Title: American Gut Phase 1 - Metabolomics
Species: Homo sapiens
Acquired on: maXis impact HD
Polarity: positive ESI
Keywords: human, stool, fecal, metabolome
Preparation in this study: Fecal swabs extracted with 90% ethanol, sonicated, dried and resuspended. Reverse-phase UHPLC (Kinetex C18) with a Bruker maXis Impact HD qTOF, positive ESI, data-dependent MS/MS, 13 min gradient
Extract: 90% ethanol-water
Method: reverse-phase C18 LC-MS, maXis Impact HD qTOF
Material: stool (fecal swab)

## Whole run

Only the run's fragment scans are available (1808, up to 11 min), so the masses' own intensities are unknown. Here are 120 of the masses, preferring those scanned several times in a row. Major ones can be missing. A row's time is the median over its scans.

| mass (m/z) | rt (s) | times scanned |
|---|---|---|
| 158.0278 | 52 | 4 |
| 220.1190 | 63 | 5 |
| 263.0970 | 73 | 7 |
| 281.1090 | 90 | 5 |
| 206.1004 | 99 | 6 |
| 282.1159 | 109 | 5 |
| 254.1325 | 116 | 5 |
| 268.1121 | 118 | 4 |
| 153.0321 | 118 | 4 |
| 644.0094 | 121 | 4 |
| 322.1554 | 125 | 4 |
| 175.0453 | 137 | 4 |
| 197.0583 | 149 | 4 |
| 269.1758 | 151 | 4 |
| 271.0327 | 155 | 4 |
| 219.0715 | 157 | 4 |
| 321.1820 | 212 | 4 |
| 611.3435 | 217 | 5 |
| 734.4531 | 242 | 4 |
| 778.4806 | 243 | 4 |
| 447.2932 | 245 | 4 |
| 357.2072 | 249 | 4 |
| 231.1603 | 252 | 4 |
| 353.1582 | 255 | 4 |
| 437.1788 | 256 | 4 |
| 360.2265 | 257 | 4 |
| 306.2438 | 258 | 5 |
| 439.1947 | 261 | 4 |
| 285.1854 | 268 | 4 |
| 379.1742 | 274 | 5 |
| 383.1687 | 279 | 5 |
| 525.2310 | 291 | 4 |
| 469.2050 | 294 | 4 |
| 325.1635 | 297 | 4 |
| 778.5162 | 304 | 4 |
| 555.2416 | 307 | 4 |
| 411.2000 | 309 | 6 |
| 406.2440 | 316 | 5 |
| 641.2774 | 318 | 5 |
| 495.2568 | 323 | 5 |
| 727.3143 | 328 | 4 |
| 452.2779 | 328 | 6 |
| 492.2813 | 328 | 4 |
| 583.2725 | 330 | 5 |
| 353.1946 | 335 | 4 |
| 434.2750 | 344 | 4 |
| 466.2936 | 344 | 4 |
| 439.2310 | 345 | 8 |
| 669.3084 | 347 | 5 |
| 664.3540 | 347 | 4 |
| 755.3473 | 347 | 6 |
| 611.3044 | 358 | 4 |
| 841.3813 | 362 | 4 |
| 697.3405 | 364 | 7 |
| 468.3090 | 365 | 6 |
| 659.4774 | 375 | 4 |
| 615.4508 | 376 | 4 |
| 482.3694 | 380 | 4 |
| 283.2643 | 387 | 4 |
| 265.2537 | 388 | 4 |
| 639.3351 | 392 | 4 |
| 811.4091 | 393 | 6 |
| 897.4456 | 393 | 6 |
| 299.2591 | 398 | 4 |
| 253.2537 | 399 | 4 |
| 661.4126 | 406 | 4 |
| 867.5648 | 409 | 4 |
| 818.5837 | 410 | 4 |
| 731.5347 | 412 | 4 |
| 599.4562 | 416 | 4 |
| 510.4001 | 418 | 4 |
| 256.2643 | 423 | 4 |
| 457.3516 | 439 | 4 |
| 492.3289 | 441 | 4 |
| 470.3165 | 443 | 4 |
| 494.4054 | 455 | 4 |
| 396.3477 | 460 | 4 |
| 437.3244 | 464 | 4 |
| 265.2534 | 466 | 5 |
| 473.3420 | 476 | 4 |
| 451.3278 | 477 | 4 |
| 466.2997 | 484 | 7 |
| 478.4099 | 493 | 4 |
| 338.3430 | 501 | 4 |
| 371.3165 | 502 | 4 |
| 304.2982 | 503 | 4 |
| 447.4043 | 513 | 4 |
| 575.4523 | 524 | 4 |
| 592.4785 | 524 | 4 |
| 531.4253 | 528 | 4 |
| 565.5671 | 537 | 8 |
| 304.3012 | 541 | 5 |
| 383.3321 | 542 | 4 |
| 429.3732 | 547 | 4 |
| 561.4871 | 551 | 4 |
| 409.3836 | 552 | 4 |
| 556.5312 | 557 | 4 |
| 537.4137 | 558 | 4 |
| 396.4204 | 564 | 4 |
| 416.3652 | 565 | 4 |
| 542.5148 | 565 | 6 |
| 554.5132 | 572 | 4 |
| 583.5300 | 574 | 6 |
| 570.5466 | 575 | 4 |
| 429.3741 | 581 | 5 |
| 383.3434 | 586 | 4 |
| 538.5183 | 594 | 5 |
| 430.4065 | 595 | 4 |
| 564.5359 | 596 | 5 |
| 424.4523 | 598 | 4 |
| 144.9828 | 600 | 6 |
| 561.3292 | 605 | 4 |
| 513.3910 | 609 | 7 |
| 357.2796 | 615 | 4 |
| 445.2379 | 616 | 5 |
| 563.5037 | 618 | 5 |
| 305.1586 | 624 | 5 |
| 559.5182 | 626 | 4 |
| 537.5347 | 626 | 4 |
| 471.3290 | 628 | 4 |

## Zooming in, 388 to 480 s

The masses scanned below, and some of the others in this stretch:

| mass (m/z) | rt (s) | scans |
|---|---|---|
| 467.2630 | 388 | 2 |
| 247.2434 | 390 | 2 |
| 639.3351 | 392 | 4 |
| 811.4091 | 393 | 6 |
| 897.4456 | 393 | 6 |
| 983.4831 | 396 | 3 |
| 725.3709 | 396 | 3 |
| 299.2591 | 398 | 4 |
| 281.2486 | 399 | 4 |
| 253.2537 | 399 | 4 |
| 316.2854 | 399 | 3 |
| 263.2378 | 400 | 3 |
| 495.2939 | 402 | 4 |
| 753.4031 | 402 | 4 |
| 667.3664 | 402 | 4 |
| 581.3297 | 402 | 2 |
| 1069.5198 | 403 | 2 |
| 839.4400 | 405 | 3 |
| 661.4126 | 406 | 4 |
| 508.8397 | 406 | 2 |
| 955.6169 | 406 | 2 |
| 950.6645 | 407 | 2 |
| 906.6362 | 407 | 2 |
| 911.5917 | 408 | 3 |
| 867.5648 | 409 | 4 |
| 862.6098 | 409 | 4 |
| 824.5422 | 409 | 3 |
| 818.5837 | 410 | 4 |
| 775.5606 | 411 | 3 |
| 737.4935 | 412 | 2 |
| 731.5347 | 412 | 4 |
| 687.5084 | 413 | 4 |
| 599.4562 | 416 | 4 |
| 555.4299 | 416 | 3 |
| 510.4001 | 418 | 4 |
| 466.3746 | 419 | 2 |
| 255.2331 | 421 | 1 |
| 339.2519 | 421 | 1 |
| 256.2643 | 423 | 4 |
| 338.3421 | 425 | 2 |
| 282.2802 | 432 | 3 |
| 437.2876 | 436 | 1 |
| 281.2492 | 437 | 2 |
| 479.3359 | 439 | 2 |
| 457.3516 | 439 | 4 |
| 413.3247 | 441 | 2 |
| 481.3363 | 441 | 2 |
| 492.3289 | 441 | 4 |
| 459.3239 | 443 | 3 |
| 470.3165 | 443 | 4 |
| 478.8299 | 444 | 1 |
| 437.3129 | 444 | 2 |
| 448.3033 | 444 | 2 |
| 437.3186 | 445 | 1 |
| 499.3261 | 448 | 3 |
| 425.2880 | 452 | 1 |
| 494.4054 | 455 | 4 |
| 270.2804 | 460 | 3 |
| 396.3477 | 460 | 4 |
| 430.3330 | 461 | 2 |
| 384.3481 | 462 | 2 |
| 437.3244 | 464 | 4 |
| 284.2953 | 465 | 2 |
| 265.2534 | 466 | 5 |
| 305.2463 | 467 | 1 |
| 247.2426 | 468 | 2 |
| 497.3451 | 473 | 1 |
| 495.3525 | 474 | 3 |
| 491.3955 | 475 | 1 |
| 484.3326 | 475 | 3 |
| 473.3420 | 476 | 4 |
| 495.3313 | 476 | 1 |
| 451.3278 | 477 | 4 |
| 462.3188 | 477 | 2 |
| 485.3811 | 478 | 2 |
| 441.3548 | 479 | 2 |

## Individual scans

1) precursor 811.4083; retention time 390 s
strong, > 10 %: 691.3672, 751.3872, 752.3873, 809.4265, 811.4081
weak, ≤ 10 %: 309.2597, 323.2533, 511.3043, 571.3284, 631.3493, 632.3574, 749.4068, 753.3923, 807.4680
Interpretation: Best ion formula, uncertain: C41H63O16+. A better scan would help confirm this.
Structure candidates for C41H62O16 [M+H]+, most likely first: CCOCC1C2(C)CCC3C(C)(C(OC(C)=O)C(OC(C)=O)C4(C)C3(O)CC(C)C3OC34C(=O)OC)C2C(OC(C)=O)C(OC(C)=O)C1(COC)C(C)OC(C)=O, p=5%; CCOCC1(C(C)OC(C)=O)C(OC(C)=O)C(OC(C)=O)C2C(C)(CCC3C2(C)C(OC(C)=O)C(OC(C)=O)C2(C)C3(O)CC(C)C3OC32C(=O)OC)C1COC, p=5%; other, p=90%
Peak formulas, by exact mass: 511.3043 C31H43O6+; 631.3493 C35H51O10+; 691.3672 C37H55O12+; 749.4068 C40H61O13+ loss of CH2O3; 751.3872 C39H59O14+ loss of C2H4O2; 811.4081 precursor

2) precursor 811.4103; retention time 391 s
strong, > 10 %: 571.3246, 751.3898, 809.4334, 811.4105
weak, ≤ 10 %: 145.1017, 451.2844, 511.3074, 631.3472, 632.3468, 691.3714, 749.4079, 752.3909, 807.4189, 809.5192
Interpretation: Best ion formula, uncertain: C39H64NaO16+. A better scan would help confirm this.
Peak formulas, by exact mass: 145.1017 C11H13+; 511.3074 C24H47O11+; 571.3246 C31H48NaO8+; 631.3472 C33H52NaO10+; 691.3714 C37H55O12+; 749.4079 C38H62NaO13+ loss of CH2O3; 811.4105 precursor

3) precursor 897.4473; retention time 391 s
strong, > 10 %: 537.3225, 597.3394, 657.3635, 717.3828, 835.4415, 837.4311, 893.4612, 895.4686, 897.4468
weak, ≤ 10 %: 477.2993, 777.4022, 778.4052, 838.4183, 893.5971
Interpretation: Best ion formula, uncertain: C43H70NaO18+. A better scan would help confirm this.
Peak formulas, by exact mass: 597.3394 C33H50NaO8+; 717.3828 C37H58NaO12+; 778.4052 C39H63NaO14+•; 835.4415 C42H68NaO15+ loss of CH2O3; 897.4468 precursor

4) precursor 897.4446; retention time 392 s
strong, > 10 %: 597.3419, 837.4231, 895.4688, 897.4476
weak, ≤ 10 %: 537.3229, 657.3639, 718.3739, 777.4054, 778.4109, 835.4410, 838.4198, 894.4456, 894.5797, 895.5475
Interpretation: Best ion formula, uncertain: C43H70NaO18+. A better scan would help confirm this.
Peak formulas, by exact mass: 835.4410 C42H68NaO15+ loss of CH2O3; 837.4231 C41H66NaO16+ loss of C2H4O2; 897.4476 precursor

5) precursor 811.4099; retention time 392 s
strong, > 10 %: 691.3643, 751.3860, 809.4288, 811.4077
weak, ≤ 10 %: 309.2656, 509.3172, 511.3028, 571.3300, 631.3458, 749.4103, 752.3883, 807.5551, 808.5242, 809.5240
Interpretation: Best ion formula, uncertain: C39H64NaO16+. A better scan would help confirm this.
Peak formulas, by exact mass: 511.3028 C29H44NaO6+; 571.3300 C26H51O13+; 631.3458 C33H52NaO10+; 749.4103 C38H62NaO13+ loss of CH2O3; 751.3860 C37H60NaO14+ loss of C2H4O2; 811.4077 precursor

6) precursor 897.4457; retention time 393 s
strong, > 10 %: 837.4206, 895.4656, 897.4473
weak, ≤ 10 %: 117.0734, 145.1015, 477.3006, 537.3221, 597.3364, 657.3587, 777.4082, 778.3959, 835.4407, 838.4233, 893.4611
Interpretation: Best ion formula, uncertain: C43H70NaO18+. A better scan would help confirm this.

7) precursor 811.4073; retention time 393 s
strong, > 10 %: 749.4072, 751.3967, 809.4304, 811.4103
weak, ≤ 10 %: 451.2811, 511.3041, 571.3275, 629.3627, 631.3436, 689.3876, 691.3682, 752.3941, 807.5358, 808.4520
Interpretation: Best ion formula, uncertain: C39H64NaO16+. A better scan would help confirm this.

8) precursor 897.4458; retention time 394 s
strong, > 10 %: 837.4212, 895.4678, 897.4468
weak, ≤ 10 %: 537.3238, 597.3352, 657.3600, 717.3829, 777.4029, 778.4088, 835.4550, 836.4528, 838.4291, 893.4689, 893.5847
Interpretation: Best ion formula, uncertain: C43H70NaO18+. A better scan would help confirm this.
Peak formulas, by exact mass: 597.3352 C33H50NaO8+; 657.3600 C35H54NaO10+; 717.3829 C37H58NaO12+; 837.4212 C41H66NaO16+ loss of C2H4O2; 897.4468 precursor

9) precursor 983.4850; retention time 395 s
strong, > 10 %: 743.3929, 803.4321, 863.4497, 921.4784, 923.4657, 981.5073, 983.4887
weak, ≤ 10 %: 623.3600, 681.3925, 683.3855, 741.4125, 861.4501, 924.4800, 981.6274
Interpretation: Precursor loses C2H4O2 to 923.4657.

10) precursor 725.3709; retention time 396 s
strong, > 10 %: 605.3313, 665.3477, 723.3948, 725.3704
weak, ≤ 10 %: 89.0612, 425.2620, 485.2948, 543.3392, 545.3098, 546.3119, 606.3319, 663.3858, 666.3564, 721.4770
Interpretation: Best ion formula, uncertain: C35H58NaO14+. A better scan would help confirm this.
Peak formulas, by exact mass: 485.2948 C22H45O11+; 543.3392 C25H51O12+; 545.3098 C29H46NaO8+; 546.3119 C29H47NaO8+•; 665.3477 C33H54NaO12+ loss of C2H4O2; 725.3704 precursor

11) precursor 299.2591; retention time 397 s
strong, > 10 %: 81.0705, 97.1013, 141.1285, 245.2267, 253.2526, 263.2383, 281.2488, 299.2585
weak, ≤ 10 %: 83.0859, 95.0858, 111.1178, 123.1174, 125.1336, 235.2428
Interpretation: Likely formula C18H34O3 ([M+H]+, ion C18H35O3+).
Structure candidates for C18H34O3 [M+H]+, most likely first: 10-Oxooctadecanoic acid, CCCCCCCCC(=O)CCCCCCCCC(=O)O, p=26%; FA 18:1+1O, CCCCCCCCC1OC1CCCCCCCC(=O)O, p=5%; other, p=69%
Peak formulas, by exact mass: 81.0705 C6H9+; 83.0859 C6H11+; 95.0858 C7H11+; 97.1013 C7H13+; 123.1174 C9H15+; 235.2428 C17H31+ loss of CH2O2 + H2O; 245.2267 C18H29+ loss of 3 H2O; 253.2526 C17H33O+ loss of CH2O2; 299.2585 precursor

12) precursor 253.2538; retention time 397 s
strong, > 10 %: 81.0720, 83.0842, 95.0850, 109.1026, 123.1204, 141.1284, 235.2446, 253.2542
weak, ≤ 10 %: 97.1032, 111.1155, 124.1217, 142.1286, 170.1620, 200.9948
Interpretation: Small ions: 95.0850 C7H11+.

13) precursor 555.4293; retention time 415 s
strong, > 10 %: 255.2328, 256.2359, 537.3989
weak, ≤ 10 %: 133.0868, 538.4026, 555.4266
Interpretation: Best ion formula, uncertain: C29H61O9+. The selected precursor is its M+2 isotope peak.

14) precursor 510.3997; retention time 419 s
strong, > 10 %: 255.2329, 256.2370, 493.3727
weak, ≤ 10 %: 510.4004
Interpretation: [M+NH4]+ of C26H52O8; a weak lead is CCCCCCCCCCCCCC(=O)OCCOCCOCCOCCOCCOCCO or something close to it. Likely class: Fatty Acyls.
Peak formulas, by exact mass: 255.2329 C16H31O2+; 493.3727 C26H53O8+ loss of NH3; 510.4004 precursor

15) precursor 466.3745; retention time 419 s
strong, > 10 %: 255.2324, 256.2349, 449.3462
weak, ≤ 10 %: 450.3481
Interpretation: [M+NH4]+ of C24H48O7; a weak lead is CCCCCCCCCCCCCC(=O)OCCOCCOCCOCCOCCO or something close to it.
Peak formulas, by exact mass: 255.2324 C16H31O2+; 449.3462 C24H49O7+ loss of NH3

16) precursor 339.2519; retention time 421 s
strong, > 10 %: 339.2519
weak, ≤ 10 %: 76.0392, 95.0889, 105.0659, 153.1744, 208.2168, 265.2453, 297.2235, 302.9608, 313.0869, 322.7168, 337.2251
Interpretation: Best ion formula, uncertain: C18H36NaO4+. A better scan would help confirm this.

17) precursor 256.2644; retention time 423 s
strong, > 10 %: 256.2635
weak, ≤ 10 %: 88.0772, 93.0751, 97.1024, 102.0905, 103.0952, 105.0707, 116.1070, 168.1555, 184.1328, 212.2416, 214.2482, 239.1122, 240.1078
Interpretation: The ion is C16H34NO+. A better scan would help confirm this.

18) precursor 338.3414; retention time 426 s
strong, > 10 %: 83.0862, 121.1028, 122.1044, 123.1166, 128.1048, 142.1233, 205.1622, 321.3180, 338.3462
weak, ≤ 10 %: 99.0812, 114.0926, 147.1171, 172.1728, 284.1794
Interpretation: Small ions: 142.1233 C8H16NO+, 123.1166 C9H15+, 99.0812 C6H11O+, 83.0862 C6H11+.

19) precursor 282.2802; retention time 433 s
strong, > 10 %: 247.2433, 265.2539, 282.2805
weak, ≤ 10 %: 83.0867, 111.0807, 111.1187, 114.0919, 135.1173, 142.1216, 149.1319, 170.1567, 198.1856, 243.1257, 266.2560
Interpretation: Best ion formula, uncertain: C18H36NO+.

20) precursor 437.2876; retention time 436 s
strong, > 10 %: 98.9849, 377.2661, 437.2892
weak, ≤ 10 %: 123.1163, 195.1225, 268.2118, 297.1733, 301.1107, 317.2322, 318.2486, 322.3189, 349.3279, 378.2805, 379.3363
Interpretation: Best ion formula, uncertain: C23H42NaO6+. A better scan would help confirm this.
Peak formulas, by exact mass: 123.1163 C9H15+; 195.1225 C8H19O5+; 317.2322 C17H33O5+; 377.2661 C21H38NaO4+ loss of C2H4O2; 437.2892 precursor

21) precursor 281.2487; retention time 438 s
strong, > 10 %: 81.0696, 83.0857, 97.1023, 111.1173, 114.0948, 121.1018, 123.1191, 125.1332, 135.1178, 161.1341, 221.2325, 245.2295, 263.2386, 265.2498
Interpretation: Best ion formula, uncertain: C18H33O2+.

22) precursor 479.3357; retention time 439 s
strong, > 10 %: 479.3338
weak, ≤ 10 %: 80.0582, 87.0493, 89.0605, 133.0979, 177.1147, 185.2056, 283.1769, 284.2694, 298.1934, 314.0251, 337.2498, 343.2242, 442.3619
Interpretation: Best ion formula, uncertain: C28H47O6+. A better scan would help confirm this.

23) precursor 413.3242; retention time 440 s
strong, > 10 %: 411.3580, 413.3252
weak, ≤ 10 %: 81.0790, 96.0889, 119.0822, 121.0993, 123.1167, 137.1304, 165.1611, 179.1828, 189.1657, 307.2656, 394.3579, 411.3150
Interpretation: Best ion formula, uncertain: C24H45O5+. A better scan would help confirm this.

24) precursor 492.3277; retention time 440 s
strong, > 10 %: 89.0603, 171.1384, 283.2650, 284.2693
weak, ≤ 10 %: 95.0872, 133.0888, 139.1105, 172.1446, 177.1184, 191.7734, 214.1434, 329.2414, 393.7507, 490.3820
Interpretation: Small ions: 171.1384 C10H19O2+, 89.0603 C4H9O2+. Possible markers: 89.0603 (polyethylene glycol unit).

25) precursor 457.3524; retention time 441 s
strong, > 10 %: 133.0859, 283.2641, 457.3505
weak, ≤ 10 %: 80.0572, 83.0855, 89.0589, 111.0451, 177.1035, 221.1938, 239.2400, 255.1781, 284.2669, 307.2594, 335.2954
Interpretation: Best ion formula, uncertain: C26H49O6+.
Structure candidates for C26H48O6 [M+H]+, most likely first: C=C(C)C(=O)OCCOCCOCCOC(=O)CCCCCCCCCCCCCCC, p=20%; other, p=80%
Peak formulas, by exact mass: 83.0855 C6H11+; 283.2641 C18H35O2+; 335.2954 C22H39O2+; 457.3505 precursor

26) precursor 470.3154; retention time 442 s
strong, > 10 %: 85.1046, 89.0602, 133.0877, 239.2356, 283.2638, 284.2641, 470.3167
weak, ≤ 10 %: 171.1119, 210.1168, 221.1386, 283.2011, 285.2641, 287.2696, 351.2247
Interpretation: Small ions: 89.0602 C4H9O2+. Possible markers: 89.0602 (polyethylene glycol unit).

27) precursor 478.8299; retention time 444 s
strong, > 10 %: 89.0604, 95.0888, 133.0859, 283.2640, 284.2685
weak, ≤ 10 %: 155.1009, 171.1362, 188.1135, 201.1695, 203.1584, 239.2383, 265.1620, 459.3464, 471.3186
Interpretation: Small ions: 89.0604 C4H9O2+. Possible markers: 89.0604 (polyethylene glycol unit).

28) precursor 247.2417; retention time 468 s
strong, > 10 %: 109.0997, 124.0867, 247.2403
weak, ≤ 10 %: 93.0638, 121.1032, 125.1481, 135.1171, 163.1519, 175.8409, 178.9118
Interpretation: Best ion formula, uncertain: C18H31+. A better scan would help confirm this. Some main peaks are unassigned, so the spectrum may be mixed.

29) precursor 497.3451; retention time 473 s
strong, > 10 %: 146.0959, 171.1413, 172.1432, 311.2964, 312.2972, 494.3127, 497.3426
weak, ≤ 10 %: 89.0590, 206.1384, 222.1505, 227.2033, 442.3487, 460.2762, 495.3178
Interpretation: Small ions: 172.1432 C8H18N3O+, 146.0959 C10H12N+, 89.0590 C4H9O2+.

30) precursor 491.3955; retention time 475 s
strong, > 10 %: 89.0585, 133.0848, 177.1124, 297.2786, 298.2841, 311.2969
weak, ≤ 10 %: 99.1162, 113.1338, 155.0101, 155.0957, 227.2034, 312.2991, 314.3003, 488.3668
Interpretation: The ion is C27H55O7+. A better scan would help confirm this.

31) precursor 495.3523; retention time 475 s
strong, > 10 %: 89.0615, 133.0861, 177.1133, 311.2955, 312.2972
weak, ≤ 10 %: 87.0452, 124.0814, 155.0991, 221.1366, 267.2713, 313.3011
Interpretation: Best ion formula, uncertain: C24H52N2O6P+. A better scan would help confirm this.
Peak formulas, by exact mass: 311.2955 C20H39O2+

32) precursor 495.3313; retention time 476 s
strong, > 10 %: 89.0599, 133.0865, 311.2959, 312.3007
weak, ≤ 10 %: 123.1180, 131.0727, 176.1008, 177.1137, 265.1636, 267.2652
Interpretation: Small ions: 89.0599 C4H9O2+.

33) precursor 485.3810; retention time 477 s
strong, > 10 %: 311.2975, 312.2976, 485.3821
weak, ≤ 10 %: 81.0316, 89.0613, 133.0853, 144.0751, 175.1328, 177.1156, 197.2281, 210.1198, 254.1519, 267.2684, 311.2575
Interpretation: Best ion formula, uncertain: C28H53O6+. A better scan would help confirm this.

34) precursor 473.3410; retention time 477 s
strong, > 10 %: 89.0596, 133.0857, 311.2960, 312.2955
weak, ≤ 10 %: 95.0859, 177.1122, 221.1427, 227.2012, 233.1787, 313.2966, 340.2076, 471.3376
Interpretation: Best ion formula, uncertain: C31H46NaO2+. A better scan would help confirm this.

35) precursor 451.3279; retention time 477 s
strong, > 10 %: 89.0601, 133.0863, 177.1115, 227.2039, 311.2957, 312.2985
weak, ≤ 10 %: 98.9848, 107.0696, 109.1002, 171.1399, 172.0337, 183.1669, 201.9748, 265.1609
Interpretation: Candidate ion formulas, none certain: C23H47O8+, score 0.16. Small ions: 109.1002 C8H13+, 107.0696 C4H11O3+, 89.0601 C4H9O2+. Possible markers: 89.0601 (polyethylene glycol unit).

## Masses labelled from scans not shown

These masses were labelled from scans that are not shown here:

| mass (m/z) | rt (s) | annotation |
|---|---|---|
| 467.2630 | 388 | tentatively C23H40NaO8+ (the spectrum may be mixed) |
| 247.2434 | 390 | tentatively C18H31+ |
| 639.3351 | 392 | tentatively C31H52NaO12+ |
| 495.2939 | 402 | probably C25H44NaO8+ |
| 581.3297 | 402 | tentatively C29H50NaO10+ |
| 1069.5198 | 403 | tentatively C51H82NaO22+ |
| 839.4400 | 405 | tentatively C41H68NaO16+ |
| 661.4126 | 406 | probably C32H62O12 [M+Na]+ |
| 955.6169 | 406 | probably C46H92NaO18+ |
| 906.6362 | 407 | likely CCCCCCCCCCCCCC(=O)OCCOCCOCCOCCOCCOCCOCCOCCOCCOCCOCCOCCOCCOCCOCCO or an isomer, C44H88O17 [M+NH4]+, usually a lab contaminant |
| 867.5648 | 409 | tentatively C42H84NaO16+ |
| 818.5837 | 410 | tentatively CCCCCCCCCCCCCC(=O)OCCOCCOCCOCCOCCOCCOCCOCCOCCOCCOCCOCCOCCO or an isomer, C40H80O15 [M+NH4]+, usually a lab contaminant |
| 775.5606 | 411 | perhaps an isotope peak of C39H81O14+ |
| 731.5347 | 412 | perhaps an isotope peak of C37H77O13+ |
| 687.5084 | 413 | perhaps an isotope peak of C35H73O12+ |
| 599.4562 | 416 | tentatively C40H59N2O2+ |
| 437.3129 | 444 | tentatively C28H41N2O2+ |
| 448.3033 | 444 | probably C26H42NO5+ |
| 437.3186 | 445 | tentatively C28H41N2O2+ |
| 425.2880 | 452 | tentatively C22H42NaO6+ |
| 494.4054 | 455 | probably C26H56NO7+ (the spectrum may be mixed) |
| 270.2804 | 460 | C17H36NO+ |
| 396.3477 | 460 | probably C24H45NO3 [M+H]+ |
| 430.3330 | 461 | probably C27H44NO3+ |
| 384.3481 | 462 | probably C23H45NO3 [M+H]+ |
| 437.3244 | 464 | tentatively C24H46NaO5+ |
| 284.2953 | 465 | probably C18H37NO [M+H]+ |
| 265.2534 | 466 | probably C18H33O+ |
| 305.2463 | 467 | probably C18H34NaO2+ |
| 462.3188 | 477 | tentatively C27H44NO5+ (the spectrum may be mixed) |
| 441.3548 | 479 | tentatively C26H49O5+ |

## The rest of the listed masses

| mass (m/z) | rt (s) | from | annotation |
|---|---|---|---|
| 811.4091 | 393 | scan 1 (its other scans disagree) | tentatively C41H63O16+ |
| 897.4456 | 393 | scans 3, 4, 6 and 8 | tentatively C43H70NaO18+ |
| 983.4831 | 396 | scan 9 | unlabelled |
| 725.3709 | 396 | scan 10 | tentatively C35H58NaO14+ |
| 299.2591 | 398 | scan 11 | probably C18H34O3 [M+H]+ |
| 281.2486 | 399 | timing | probably [M+H-H2O]+ of the molecule that gives 299.2591 (C18H34O3) |
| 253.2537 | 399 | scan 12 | unlabelled |
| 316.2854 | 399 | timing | probably [M+NH4]+ of the molecule that gives 299.2591 (C18H34O3) |
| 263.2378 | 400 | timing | probably [M+H-2H2O]+ of the molecule that gives 299.2591 (C18H34O3) |
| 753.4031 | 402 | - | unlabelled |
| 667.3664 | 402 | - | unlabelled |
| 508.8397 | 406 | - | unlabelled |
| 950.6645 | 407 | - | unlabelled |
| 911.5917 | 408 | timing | probably [M+Na]+ of the molecule that gives 906.6362 (C44H88O17), usually a lab contaminant |
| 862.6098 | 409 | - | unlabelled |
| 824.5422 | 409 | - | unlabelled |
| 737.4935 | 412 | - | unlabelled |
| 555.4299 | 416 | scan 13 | perhaps an isotope peak of C29H61O9+ |
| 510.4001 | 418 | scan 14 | tentatively CCCCCCCCCCCCCC(=O)OCCOCCOCCOCCOCCOCCO or an isomer, C26H52O8 [M+NH4]+, usually a lab contaminant |
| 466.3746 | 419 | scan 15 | tentatively CCCCCCCCCCCCCC(=O)OCCOCCOCCOCCOCCO or an isomer, C24H48O7 [M+NH4]+, usually a lab contaminant |
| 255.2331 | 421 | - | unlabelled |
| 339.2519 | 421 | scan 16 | tentatively C18H36NaO4+ |
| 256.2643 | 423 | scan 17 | probably C16H34NO+ |
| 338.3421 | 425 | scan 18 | unlabelled |
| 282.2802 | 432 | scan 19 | tentatively C18H36NO+ |
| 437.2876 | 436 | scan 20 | tentatively C23H42NaO6+ |
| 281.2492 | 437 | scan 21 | tentatively C18H33O2+ |
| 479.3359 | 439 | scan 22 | tentatively C28H47O6+ |
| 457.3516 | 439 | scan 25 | tentatively C26H49O6+ |
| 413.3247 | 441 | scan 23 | tentatively C24H45O5+ |
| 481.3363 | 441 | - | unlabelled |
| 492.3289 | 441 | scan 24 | unlabelled |
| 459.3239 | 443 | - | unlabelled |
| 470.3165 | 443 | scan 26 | unlabelled |
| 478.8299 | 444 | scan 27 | unlabelled |
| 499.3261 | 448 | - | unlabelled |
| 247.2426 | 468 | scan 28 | tentatively C18H31+ (the spectrum may be mixed) |
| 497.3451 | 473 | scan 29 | unlabelled |
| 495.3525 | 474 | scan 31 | tentatively C24H52N2O6P+ |
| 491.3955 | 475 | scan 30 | probably C27H55O7+ |
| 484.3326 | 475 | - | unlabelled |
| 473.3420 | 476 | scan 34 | tentatively C31H46NaO2+ |
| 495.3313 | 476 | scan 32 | unlabelled |
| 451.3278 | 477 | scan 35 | unlabelled |
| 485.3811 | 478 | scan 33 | tentatively C28H53O6+ |

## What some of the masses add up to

- At 398 s, 4 masses probably come from one molecule, C18H34O3: 299.2591 [M+H]+, 316.2854 [M+NH4]+, 281.2486 [M+H-H2O]+ and 263.2378 [M+H-2H2O]+.
- At 407 s, 2 masses probably come from one molecule, likely CCCCCCCCCCCCCC(=O)OCCOCCOCCOCCOCCOCCOCCOCCOCCOCCOCCOCCOCCOCCOCCO or an isomer (C44H88O17), usually a lab contaminant: 906.6362 [M+NH4]+ and 911.5917 [M+Na]+.